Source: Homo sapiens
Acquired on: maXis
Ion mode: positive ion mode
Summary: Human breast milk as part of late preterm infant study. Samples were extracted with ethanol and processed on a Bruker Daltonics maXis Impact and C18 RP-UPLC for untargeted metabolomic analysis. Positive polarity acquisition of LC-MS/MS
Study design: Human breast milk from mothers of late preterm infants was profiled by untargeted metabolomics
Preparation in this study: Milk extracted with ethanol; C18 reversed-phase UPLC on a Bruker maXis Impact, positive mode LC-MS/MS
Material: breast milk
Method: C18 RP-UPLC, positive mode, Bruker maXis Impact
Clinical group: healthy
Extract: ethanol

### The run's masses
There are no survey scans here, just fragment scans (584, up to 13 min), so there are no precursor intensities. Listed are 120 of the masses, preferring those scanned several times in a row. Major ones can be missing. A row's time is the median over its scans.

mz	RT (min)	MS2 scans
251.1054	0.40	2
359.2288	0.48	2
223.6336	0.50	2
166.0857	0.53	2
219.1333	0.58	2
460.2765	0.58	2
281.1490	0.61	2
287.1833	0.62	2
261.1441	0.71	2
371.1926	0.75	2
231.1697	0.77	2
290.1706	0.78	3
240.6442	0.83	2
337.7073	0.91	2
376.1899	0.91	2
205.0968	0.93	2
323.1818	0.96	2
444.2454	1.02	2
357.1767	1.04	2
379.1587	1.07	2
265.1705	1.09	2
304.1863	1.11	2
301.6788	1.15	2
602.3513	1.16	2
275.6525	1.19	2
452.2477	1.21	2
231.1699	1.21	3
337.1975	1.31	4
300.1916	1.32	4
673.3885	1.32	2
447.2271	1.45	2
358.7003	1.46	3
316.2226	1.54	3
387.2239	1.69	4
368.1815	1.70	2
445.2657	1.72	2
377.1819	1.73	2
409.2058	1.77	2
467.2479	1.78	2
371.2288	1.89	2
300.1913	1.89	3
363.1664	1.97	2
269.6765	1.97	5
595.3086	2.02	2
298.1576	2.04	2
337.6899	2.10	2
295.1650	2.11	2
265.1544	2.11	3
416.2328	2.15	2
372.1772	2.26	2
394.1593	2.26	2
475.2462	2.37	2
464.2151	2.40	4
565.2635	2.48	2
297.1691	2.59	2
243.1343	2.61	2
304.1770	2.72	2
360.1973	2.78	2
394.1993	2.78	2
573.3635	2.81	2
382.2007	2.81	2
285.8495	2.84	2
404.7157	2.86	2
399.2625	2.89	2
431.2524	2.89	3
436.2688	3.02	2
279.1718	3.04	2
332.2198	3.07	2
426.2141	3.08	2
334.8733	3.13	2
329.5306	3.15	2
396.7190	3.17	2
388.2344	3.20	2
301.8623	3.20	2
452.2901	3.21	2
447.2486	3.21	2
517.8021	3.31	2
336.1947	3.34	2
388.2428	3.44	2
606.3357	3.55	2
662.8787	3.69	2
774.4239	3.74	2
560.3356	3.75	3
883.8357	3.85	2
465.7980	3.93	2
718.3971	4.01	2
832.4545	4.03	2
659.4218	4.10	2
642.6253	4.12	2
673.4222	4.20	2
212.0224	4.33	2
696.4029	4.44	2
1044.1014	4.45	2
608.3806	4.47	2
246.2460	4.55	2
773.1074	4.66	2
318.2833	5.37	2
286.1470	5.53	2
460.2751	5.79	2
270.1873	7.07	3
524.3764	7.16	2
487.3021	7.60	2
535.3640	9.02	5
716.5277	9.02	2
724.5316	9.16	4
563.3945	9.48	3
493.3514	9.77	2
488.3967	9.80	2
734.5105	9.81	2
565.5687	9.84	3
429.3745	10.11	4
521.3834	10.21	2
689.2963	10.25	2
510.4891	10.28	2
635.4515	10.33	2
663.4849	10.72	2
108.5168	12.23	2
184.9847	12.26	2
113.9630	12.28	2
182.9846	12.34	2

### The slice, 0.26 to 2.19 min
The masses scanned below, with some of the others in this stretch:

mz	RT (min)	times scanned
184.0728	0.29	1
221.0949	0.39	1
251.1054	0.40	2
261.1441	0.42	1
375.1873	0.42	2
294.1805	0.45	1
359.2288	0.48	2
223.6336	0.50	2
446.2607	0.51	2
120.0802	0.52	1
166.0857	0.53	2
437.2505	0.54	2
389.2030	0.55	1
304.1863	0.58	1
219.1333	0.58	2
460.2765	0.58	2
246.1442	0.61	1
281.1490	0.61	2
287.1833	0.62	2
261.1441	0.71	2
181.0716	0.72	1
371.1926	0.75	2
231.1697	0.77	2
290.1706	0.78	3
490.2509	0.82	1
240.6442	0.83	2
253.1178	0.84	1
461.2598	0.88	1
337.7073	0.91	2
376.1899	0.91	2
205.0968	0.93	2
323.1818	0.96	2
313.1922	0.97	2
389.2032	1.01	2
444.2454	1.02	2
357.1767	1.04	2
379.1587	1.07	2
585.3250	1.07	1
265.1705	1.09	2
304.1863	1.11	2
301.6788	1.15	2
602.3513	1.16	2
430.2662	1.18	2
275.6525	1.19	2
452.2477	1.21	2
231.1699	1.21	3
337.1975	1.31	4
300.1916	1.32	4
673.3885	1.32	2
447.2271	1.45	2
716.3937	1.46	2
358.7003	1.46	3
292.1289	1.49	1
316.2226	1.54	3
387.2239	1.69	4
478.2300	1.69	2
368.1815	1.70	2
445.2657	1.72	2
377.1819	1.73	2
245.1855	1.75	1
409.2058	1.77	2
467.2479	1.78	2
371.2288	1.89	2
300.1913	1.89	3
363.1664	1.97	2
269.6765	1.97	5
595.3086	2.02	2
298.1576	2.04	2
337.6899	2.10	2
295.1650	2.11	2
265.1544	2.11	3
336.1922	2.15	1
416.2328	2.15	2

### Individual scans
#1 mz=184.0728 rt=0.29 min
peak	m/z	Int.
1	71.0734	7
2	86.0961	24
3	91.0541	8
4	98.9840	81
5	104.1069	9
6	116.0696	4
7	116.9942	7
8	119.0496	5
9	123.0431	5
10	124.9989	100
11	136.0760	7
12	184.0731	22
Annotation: Level 3: C5H14NO4P | [M+H]+ | Phosphocholine or isomer | C(COP(=O)([O-])O)[N+](C)(C)C.
Assigned peaks:
m/z 184.0731 C5H15NO4P+ precursor
m/z 124.9989 C2H6O4P+ (C3H9N lost)
m/z 104.1069 C5H14NO+ (HPO3 lost)
m/z 98.9840 H4O4P+ (C5H11N lost)
m/z 86.0961 C5H12N+ (H3PO4 lost)

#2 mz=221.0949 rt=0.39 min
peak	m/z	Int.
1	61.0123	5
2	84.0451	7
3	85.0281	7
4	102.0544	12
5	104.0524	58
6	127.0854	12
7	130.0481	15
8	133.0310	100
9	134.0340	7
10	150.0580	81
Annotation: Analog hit: Met-C4:0 | CCCC(=O)NC(CCSC)C(=O)O | [M+H]+ | delta +0.9952 | +N -CH. So [M+H]+ of C8H16N2O3S. The scaffold is a hypothesis.
Assigned peaks:
m/z 150.0580 C5H12NO2S+ (C3H5NO lost)
m/z 133.0310 C5H9O2S+ (C3H8N2O lost)
m/z 127.0854 C6H11N2O+ (C2H6O2S lost)
m/z 104.0524 C4H10NS+
m/z 102.0544 C4H8NO2+
m/z 85.0281 C4H5O2+
m/z 84.0451 C4H6NO+

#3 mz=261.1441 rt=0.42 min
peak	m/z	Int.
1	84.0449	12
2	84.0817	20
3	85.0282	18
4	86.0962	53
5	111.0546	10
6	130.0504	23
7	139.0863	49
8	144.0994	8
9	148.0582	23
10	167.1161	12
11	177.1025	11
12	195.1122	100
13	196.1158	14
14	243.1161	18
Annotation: C11H21N2O5+; most likely C11H20N2O5 as [M+H]+. No structure assigned. Estimated probability 0.78.
Assigned peaks:
m/z 195.1122 C10H15N2O2+
m/z 177.1025 C10H13N2O+
m/z 167.1161 C9H15N2O+ (C2H6O4 lost)
m/z 139.0863 C7H11N2O+
m/z 130.0504 C5H8NO3+
m/z 111.0546 C5H7N2O+
m/z 86.0962 C5H12N+
m/z 85.0282 C4H5O2+
m/z 84.0817 C5H10N+
m/z 84.0449 C4H6NO+

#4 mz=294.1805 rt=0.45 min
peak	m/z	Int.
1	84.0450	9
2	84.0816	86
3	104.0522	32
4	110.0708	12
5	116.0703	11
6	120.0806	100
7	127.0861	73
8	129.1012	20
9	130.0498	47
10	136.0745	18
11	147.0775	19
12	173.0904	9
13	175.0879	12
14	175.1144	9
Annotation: Ion formula probably C15H24N3O3+. Estimated probability 0.55. Class: Carboxylic acids and derivatives.
Assigned peaks:
m/z 173.0904 C7H13N2O3+
m/z 136.0745 C8H10NO+
m/z 130.0498 C5H8NO3+
m/z 127.0861 C6H11N2O+
m/z 120.0806 C8H10N+
m/z 116.0703 C5H10NO2+
m/z 110.0708 C5H8N3+
m/z 84.0816 C5H10N+
m/z 84.0450 C4H6NO+

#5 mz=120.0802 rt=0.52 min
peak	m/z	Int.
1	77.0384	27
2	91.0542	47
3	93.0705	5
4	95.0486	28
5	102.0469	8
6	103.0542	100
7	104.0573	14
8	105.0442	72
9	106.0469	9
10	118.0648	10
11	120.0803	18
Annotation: Composition C8H10N+; not identified further. Estimated probability 1.00.
Assigned peaks:
m/z 120.0803 C8H10N+ precursor
m/z 103.0542 C8H7+ (NH3 lost)
m/z 93.0705 C7H9+ (HCN lost)
m/z 91.0542 C7H7+ (CH3N lost)
m/z 77.0384 C6H5+ (C2H5N lost)

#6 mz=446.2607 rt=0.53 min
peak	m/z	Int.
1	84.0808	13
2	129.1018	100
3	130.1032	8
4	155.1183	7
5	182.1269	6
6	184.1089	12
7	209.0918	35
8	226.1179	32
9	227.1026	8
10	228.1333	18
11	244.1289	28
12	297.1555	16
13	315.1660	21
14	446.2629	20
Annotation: C19H36N5O7+; most likely C19H35N5O7 as [M+H]+. No structure assigned. Estimated probability 1.00.
Ranked candidates for C19H35N5O7 [M+H]+:
CC(C)CC(NC(=O)C(C)NC(=O)C(CCCCN)NC(=O)C(N)CC(=O)O)C(=O)O (in silico), p=0.12
CCC(C)C(NC(=O)C(C)NC(=O)C(CCCCN)NC(=O)C(N)CC(=O)O)C(=O)O (in silico), p=0.04
something else, p=0.84
Assigned peaks:
m/z 446.2629 C19H36N5O7+ precursor
m/z 315.1660 C13H23N4O5+
m/z 297.1555 C13H21N4O4+
m/z 244.1289 C10H18N3O4+
m/z 228.1333 C10H18N3O3+
m/z 227.1026 C10H15N2O4+
m/z 226.1179 C10H16N3O3+
m/z 209.0918 C10H13N2O3+
m/z 182.1269 C9H16N3O+
m/z 155.1183 C8H15N2O+
m/z 84.0808 C5H10N+

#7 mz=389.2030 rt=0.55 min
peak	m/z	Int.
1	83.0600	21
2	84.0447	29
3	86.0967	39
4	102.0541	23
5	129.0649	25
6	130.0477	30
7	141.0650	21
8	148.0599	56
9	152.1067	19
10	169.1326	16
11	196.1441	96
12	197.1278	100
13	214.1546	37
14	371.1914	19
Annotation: Tentatively Gln-Leu-Glu, CC(C)CC(NC(=O)C(N)CCC(N)=O)C(=O)NC(CCC(=O)O)C(=O)O or a related isomer (C16H28N4O7, [M+H]+). Estimated probability 0.52.
Ranked candidates for C16H28N4O7 [M+H]+:
Gln-Leu-Glu, CC(C)CC(NC(=O)C(N)CCC(N)=O)C(=O)NC(CCC(=O)O)C(=O)O, p=0.41
Gln-Ile-Glu, CCC(C)C(NC(=O)C(N)CCC(N)=O)C(=O)NC(CCC(=O)O)C(=O)O, p=0.04
something else, p=0.55
Assigned peaks:
m/z 371.1914 C16H27N4O6+ (H2O lost)
m/z 214.1546 C10H20N3O2+
m/z 197.1278 C10H17N2O2+
m/z 196.1441 C10H18N3O+
m/z 169.1326 C9H17N2O+
m/z 152.1067 C9H14NO+
m/z 148.0599 C5H10NO4+
m/z 141.0650 C6H9N2O2+
m/z 129.0649 C5H9N2O2+
m/z 102.0541 C4H8NO2+
m/z 86.0967 C5H12N+
m/z 84.0447 C4H6NO+
m/z 83.0600 C4H7N2+

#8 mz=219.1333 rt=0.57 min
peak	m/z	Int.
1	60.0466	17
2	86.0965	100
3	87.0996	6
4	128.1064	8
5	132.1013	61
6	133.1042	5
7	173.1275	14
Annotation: C9H19N2O4+; most likely C9H18N2O4 as [M+H]+. No structure assigned. Estimated probability 0.99. Class: Carboxylic acids and derivatives.
Assigned peaks:
m/z 173.1275 C8H17N2O2+ (CH2O2 lost)
m/z 132.1013 C6H14NO2+ (C3H5NO2 lost)
m/z 128.1064 C7H14NO+ (C2H5NO3 lost)
m/z 86.0965 C5H12N+

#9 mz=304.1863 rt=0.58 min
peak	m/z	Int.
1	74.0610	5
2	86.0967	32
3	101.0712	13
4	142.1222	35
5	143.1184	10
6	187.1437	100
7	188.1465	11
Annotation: C13H26N3O5+; most likely C13H25N3O5 as [M+H]+. No structure assigned. Estimated probability 1.00.
Ranked candidates for C13H25N3O5 [M+H]+:
Thr-Ile-Ala, CCC(C)C(NC(=O)C(N)C(C)O)C(=O)NC(C)C(=O)O, p=0.15
Thr-Leu-Ala, CC(C)CC(NC(=O)C(N)C(C)O)C(=O)NC(C)C(=O)O, p=0.08
something else, p=0.77
Assigned peaks:
m/z 187.1437 C9H19N2O2+
m/z 143.1184 C7H15N2O+
m/z 142.1222 C8H16NO+
m/z 101.0712 C4H9N2O+
m/z 86.0967 C5H12N+
m/z 74.0610 C3H8NO+

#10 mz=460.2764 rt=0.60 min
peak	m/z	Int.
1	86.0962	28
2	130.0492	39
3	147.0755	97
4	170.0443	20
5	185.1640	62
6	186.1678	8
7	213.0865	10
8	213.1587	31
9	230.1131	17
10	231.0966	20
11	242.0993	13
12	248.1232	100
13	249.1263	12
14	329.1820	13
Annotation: C20H38N5O7+; most likely C20H37N5O7 as [M+H]+. No structure assigned. Estimated probability 1.00.
Assigned peaks:
m/z 248.1232 C9H18N3O5+
m/z 231.0966 C9H15N2O5+
m/z 230.1131 C9H16N3O4+
m/z 213.1587 C11H21N2O2+
m/z 213.0865 C9H13N2O4+
m/z 185.1640 C10H21N2O+
m/z 147.0755 C5H11N2O3+
m/z 130.0492 C5H8NO3+
m/z 86.0962 C5H12N+

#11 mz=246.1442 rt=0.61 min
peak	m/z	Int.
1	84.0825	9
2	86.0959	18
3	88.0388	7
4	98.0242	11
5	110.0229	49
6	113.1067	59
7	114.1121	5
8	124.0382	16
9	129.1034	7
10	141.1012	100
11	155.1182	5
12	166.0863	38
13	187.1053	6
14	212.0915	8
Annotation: Tentatively Asn-Leu, CC(C)CC(NC(=O)C(N)CC(N)=O)C(=O)O or a related isomer (C10H19N3O4, [M+H]+). Estimated probability 0.64. Class: Carboxylic acids and derivatives.
Assigned peaks:
m/z 187.1053 C8H15N2O3+ (C2H5NO lost)
m/z 166.0863 C9H12NO2+
m/z 155.1182 C8H15N2O+ (C2H5NO3 lost)
m/z 141.1012 C7H13N2O+
m/z 124.0382 C6H6NO2+
m/z 113.1067 C6H13N2+
m/z 110.0229 C5H4NO2+
m/z 98.0242 C4H4NO2+
m/z 88.0388 C3H6NO2+
m/z 86.0959 C5H12N+

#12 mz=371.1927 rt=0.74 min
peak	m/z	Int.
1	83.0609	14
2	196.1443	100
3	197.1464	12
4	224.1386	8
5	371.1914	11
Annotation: Ion formula probably C16H27N4O6+. Estimated probability 0.62.
Assigned peaks:
m/z 371.1914 C16H27N4O6+ precursor
m/z 224.1386 C11H18N3O2+
m/z 196.1443 C10H18N3O+
m/z 83.0609 C4H7N2+

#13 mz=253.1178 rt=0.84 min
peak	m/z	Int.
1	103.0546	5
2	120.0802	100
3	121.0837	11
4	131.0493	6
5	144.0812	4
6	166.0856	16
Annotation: Tentatively Ser-phe, NC(CO)C(=O)NC(Cc1ccccc1)C(=O)O or a related isomer (C12H16N2O4, [M+H]+). Estimated probability 0.68.
Assigned peaks:
m/z 166.0856 C9H12NO2+ (C3H5NO2 lost)
m/z 144.0812 C10H10N+
m/z 131.0493 C9H7O+
m/z 120.0802 C8H10N+
m/z 103.0546 C8H7+

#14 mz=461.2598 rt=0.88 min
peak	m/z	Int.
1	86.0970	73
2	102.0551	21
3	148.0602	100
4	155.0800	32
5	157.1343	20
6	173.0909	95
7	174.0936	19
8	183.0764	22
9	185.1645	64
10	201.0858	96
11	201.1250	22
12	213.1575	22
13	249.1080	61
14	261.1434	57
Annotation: Formula candidates: C20H37N4O8+ 0.19. Small ions: 157.1343 C8H17N2O+, 102.0551 C4H8NO2+, 86.0970 C5H12N+. Commonly read as 86.0970 (leucine or isoleucine immonium), though other structures fit.

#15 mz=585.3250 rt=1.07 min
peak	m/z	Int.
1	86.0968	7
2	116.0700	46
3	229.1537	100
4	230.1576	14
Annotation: Ion formula probably C26H45N6O9+. Another ion of the same compound would help confirm this. Estimated probability 0.78.
Assigned peaks:
m/z 229.1537 C11H21N2O3+
m/z 116.0700 C5H10NO2+
m/z 86.0968 C5H12N+

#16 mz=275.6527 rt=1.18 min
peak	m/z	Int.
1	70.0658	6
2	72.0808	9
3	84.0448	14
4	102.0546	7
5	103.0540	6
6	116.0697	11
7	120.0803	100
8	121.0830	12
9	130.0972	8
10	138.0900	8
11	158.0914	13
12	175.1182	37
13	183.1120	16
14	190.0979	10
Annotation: Small ions: 72.0808 C4H10N+, 70.0658 C4H8N+.

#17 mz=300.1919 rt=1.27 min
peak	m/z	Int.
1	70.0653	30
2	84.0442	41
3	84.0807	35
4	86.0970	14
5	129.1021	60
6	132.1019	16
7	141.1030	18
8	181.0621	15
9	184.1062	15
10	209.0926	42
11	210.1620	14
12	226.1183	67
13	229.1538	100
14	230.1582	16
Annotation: Ion formula probably C14H26N3O4+. Estimated probability 0.56.
Ranked candidates for C14H25N3O4 [M+H]+:
Ala-Pro-Leu, CC(C)CC(NC(=O)C1CCCN1C(=O)C(C)N)C(=O)O, p=0.23
Ala-Pro-Ile, CCC(C)C(NC(=O)C1CCCN1C(=O)C(C)N)C(=O)O, p=0.17
something else, p=0.60
Assigned peaks:
m/z 229.1538 C11H21N2O3+ (C3H5NO lost)
m/z 226.1183 C10H16N3O3+ (C4H10O lost)
m/z 184.1062 C8H14N3O2+
m/z 141.1030 C7H13N2O+
m/z 132.1019 C6H14NO2+
m/z 86.0970 C5H12N+
m/z 84.0807 C5H10N+
m/z 84.0442 C4H6NO+
m/z 70.0653 C4H8N+

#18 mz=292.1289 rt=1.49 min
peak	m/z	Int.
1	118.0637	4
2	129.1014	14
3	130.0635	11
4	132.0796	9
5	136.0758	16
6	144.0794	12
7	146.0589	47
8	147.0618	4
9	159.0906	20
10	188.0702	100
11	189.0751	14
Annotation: Tentatively NC(CO)C(=O)NC(Cc1c[nH]c2ccccc12)C(=O)O or a related isomer (C14H17N3O4, [M+H]+). Estimated probability 0.67. Class: Carboxylic acids and derivatives.
Assigned peaks:
m/z 188.0702 C11H10NO2+
m/z 159.0906 C10H11N2+
m/z 146.0589 C9H8NO+
m/z 144.0794 C10H10N+
m/z 136.0758 C8H10NO+
m/z 132.0796 C9H10N+
m/z 130.0635 C9H8N+
m/z 118.0637 C8H8N+

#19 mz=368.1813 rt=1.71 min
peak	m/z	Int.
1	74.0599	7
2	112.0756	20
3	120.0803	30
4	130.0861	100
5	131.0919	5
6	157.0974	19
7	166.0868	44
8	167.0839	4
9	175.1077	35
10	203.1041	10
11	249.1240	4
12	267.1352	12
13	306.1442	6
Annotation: Tentatively Thr-Thr-Phe, CC(O)C(N)C(=O)NC(C(=O)NC(Cc1ccccc1)C(=O)O)C(C)O or a related isomer (C17H25N3O6, [M+H]+). Estimated probability 0.62. Class: Polypeptides.
Assigned peaks:
m/z 306.1442 C15H20N3O4+ (C2H6O2 lost)
m/z 249.1240 C13H17N2O3+
m/z 175.1077 C7H15N2O3+
m/z 167.0839 C13H11+
m/z 166.0868 C9H12NO2+
m/z 157.0974 C7H13N2O2+
m/z 130.0861 C6H12NO2+
m/z 120.0803 C8H10N+
m/z 112.0756 C6H10NO+
m/z 74.0599 C3H8NO+

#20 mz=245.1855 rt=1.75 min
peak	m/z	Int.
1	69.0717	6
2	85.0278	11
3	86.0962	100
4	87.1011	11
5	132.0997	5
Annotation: Tentatively Leucylleucine, CC(C)CC(N)C(=O)NC(CC(C)C)C(=O)O or a related isomer (C12H24N2O3, [M+H]+). Estimated probability 0.55. Class: Carboxylic acids and derivatives.
Assigned peaks:
m/z 86.0962 C5H12N+
m/z 85.0278 C4H5O2+

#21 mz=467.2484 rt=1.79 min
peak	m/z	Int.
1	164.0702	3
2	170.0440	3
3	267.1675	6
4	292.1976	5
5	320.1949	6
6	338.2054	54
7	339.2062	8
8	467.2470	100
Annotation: C20H36N4NaO7+; most likely C20H36N4O7 as [M+Na]+. No structure assigned. Another ion of the same compound would help confirm this. Estimated probability 0.78.
Assigned peaks:
m/z 467.2470 C20H36N4NaO7+ precursor
m/z 292.1976 C14H27N3NaO2+
m/z 170.0440 C7H8NO4+
m/z 164.0702 C9H10NO2+

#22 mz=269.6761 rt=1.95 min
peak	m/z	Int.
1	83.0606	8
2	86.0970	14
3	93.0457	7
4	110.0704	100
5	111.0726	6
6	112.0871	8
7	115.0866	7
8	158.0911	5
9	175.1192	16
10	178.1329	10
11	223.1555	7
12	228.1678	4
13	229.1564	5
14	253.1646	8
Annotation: Unknown.

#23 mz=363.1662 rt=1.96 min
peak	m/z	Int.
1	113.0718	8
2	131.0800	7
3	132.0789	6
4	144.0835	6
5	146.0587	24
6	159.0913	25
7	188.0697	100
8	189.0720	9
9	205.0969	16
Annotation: [M+H]+ of C17H22N4O5; probably CC(O)C(NC(=O)CN)C(=O)NC(Cc1c[nH]c2ccccc12)C(=O)O or a near isomer. Estimated probability 0.76. Class: Carboxylic acids and derivatives.
Assigned peaks:
m/z 205.0969 C11H13N2O2+
m/z 188.0697 C11H10NO2+
m/z 159.0913 C10H11N2+
m/z 146.0587 C9H8NO+
m/z 132.0789 C9H10N+
m/z 131.0800 C5H11N2O2+
m/z 113.0718 C5H9N2O+

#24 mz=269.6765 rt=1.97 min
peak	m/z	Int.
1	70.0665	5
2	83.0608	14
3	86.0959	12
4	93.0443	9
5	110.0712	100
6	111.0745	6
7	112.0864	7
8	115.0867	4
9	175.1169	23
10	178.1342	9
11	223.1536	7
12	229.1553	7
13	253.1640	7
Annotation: Unassigned.

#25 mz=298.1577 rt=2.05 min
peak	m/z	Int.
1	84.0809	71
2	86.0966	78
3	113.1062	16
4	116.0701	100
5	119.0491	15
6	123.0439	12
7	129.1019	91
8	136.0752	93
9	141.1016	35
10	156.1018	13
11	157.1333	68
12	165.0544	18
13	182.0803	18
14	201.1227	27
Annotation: Formula candidates: C14H24N3O2S+ 0.21. Small ions: 116.0701 C5H10NO2+, 113.1062 C6H13N2+, 86.0966 C5H12N+, 84.0809 C5H10N+. Commonly read as 86.0966 (leucine or isoleucine immonium), 84.0809 (lysine or pipecolate immonium), though other structures fit.

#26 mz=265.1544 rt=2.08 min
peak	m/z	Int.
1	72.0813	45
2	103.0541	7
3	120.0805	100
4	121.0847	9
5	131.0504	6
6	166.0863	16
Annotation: C14H21N2O3+; most likely C14H20N2O3 as [M+H]+. No structure assigned. Estimated probability 1.00. Class: Carboxylic acids and derivatives.
Ranked candidates for C14H20N2O3 [M+H]+:
Valylphenylalanine, CC(C)C(N)C(=O)NC(Cc1ccccc1)C(=O)O, p=0.10
something else, p=0.90
Assigned peaks:
m/z 166.0863 C9H12NO2+ (C5H9NO lost)
m/z 120.0805 C8H10N+
m/z 103.0541 C8H7+
m/z 72.0813 C4H10N+

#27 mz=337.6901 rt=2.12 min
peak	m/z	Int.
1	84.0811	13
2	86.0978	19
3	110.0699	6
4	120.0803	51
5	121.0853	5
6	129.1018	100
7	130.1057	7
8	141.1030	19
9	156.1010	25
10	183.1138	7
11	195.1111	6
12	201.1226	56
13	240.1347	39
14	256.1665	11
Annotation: Small ions: 84.0811 C5H10N+.

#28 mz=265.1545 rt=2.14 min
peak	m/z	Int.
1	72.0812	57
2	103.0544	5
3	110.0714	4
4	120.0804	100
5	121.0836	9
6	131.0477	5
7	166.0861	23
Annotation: C14H21N2O3+; most likely C14H20N2O3 as [M+H]+. No structure assigned. Estimated probability 1.00. Class: Carboxylic acids and derivatives.
Ranked candidates for C14H20N2O3 [M+H]+:
Valylphenylalanine, CC(C)C(N)C(=O)NC(Cc1ccccc1)C(=O)O, p=0.10
something else, p=0.90
Assigned peaks:
m/z 166.0861 C9H12NO2+ (C5H9NO lost)
m/z 131.0477 C9H7O+
m/z 120.0804 C8H10N+
m/z 103.0544 C8H7+
m/z 72.0812 C4H10N+

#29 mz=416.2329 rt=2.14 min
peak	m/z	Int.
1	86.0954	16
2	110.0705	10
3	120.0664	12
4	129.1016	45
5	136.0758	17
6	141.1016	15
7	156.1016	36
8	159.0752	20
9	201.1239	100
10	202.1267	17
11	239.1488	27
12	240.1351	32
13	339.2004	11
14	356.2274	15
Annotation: Small ions: 86.0954 C5H12N+. Commonly read as 86.0954 (leucine or isoleucine immonium), though other structures fit.

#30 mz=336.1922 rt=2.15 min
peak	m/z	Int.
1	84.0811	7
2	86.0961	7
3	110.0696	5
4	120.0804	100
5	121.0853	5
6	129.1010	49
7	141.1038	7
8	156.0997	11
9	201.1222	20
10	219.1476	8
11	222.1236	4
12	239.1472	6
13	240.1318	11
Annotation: C17H26N3O4+; most likely C17H25N3O4 as [M+H]+. No structure assigned. Estimated probability 0.93.
Ranked candidates for C17H25N3O4 [M+H]+:
Phe-Leu-Gly, CC(C)CC(NC(=O)C(N)Cc1ccccc1)C(=O)NCC(=O)O, p=0.11
Phe-Ile-Gly, CCC(C)C(NC(=O)C(N)Cc1ccccc1)C(=O)NCC(=O)O, p=0.10
something else, p=0.79
Assigned peaks:
m/z 240.1318 C11H18N3O3+ (C6H8O lost)
m/z 222.1236 C11H16N3O2+
m/z 219.1476 C13H19N2O+
m/z 201.1222 C9H17N2O3+
m/z 120.0804 C8H10N+
m/z 110.0696 C5H8N3+
m/z 86.0961 C5H12N+
m/z 84.0811 C5H10N+

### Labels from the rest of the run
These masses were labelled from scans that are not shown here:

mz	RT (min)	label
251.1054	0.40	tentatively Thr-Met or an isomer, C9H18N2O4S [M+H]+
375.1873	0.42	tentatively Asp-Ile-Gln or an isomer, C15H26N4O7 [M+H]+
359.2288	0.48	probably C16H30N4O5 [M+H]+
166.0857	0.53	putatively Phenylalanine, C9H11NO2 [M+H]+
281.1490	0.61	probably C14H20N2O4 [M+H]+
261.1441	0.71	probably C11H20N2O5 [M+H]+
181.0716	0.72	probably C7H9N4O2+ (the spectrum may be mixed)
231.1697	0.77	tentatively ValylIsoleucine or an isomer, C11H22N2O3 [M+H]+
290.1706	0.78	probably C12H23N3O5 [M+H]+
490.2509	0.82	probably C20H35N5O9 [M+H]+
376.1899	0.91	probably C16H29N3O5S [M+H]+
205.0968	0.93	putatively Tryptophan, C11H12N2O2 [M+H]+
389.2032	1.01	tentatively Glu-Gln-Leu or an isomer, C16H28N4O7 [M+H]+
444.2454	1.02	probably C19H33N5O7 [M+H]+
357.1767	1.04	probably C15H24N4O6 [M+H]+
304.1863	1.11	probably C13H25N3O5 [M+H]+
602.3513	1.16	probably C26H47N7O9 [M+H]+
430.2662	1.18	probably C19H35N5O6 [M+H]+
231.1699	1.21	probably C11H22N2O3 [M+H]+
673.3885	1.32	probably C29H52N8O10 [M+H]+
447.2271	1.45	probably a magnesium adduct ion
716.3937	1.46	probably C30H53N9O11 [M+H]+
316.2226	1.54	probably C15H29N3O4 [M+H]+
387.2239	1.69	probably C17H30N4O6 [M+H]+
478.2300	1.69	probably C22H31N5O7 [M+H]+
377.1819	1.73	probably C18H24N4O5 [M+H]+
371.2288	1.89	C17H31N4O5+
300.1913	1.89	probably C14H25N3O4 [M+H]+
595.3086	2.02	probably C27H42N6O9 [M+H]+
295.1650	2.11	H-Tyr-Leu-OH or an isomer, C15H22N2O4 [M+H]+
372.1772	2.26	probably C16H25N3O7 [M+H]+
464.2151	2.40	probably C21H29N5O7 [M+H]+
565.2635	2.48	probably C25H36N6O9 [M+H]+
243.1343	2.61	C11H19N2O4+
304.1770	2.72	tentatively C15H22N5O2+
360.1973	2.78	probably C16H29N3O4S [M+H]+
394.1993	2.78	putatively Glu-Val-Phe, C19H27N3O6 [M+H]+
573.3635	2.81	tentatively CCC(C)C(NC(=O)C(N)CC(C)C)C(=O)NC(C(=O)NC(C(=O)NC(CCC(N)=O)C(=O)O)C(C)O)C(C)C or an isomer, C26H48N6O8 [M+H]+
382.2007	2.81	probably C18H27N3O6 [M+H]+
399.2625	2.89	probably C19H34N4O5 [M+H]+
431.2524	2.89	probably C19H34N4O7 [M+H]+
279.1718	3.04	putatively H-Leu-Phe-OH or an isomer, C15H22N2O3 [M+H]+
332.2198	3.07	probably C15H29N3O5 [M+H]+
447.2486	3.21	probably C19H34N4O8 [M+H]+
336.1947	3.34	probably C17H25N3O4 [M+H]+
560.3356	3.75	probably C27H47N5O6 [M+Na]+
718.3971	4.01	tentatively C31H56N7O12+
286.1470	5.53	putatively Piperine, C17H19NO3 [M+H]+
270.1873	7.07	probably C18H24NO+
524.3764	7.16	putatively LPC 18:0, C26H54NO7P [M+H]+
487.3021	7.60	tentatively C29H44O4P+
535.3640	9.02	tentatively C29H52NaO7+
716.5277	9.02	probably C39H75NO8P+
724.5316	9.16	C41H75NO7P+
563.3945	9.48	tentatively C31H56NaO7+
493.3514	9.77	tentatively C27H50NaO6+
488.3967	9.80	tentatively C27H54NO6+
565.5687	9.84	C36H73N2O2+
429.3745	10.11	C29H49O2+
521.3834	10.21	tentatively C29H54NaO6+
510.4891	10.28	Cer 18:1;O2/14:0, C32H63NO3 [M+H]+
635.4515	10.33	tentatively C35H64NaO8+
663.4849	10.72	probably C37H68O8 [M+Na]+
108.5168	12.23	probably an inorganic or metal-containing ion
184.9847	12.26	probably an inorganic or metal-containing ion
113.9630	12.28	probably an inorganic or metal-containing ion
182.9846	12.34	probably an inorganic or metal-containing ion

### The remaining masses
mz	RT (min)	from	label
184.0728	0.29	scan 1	tentatively Phosphocholine or an isomer, C5H14NO4P [M+H]+
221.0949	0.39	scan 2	probably C8H16N2O3S [M+H]+
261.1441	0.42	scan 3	probably C11H20N2O5 [M+H]+
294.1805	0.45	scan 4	tentatively C15H24N3O3+
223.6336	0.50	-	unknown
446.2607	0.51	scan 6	probably C19H35N5O7 [M+H]+
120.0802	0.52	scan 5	C8H10N+
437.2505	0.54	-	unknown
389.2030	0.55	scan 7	tentatively Gln-Leu-Glu or an isomer, C16H28N4O7 [M+H]+
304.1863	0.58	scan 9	probably C13H25N3O5 [M+H]+
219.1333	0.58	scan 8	probably C9H18N2O4 [M+H]+
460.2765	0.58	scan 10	probably C20H37N5O7 [M+H]+
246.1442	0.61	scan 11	tentatively Asn-Leu or an isomer, C10H19N3O4 [M+H]+
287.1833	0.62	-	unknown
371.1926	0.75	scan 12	tentatively C16H27N4O6+
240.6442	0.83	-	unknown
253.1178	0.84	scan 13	tentatively Ser-phe or an isomer, C12H16N2O4 [M+H]+
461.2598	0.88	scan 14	unknown
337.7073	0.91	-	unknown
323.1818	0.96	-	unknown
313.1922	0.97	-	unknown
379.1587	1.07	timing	probably [M+Na]+ of the molecule that gives 357.1767 (C15H24N4O6)
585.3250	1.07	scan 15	tentatively C26H45N6O9+
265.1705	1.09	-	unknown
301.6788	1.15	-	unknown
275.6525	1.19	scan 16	unknown
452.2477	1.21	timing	probably [M+Na]+ of the molecule that gives 430.2662 (C19H35N5O6)
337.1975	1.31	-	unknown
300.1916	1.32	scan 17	tentatively C14H26N3O4+
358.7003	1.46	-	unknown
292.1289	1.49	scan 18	tentatively NC(CO)C(=O)NC(Cc1c[nH]c2ccccc12)C(=O)O or an isomer, C14H17N3O4 [M+H]+
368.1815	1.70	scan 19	tentatively Thr-Thr-Phe or an isomer, C17H25N3O6 [M+H]+
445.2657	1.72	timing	probably [M+H]+ of the molecule that gives 467.2479 (C20H36N4O7)
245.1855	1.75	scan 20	tentatively Leucylleucine or an isomer, C12H24N2O3 [M+H]+
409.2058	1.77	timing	probably [M+Na]+ of the molecule that gives 387.2239 (C17H30N4O6)
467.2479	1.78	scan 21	probably C20H36N4O7 [M+Na]+
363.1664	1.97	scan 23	likely CC(O)C(NC(=O)CN)C(=O)NC(Cc1c[nH]c2ccccc12)C(=O)O or an isomer, C17H22N4O5 [M+H]+
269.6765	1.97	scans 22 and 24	unknown
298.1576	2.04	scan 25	unknown
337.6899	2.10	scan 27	unknown
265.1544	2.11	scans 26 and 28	probably C14H20N2O3 [M+H]+
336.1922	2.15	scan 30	probably C17H25N3O4 [M+H]+
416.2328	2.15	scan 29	unknown
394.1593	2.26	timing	probably [M+Na]+ of the molecule that gives 372.1772 (C16H25N3O7)
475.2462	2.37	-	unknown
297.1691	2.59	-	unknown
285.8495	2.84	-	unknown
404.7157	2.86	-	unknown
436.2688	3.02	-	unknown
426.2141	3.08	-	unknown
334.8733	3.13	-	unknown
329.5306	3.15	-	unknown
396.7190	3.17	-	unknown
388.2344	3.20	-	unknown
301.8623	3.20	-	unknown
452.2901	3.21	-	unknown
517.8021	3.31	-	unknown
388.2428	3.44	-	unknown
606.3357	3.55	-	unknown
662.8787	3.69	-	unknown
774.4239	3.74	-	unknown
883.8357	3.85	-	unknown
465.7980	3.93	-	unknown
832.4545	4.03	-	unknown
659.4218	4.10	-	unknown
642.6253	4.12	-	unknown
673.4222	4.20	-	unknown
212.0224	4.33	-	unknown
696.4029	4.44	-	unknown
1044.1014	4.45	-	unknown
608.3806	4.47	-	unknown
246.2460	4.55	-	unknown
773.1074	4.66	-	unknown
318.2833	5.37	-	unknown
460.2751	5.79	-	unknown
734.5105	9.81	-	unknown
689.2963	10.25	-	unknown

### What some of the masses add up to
- At 1.04 min, 2 masses probably come from one molecule, C15H24N4O6: 357.1767 [M+H]+ and 379.1587 [M+Na]+.
- At 1.18 min, 2 masses probably come from one molecule, C19H35N5O6: 430.2662 [M+H]+ and 452.2477 [M+Na]+.
- At 1.69 min, 2 masses probably come from one molecule, C17H30N4O6: 387.2239 [M+H]+ and 409.2058 [M+Na]+.
- At 1.78 min, 2 masses probably come from one molecule, C20H36N4O7: 467.2479 [M+Na]+ and 445.2657 [M+H]+.
- At 2.26 min, 2 masses probably come from one molecule, C16H25N3O7: 372.1772 [M+H]+ and 394.1593 [M+Na]+.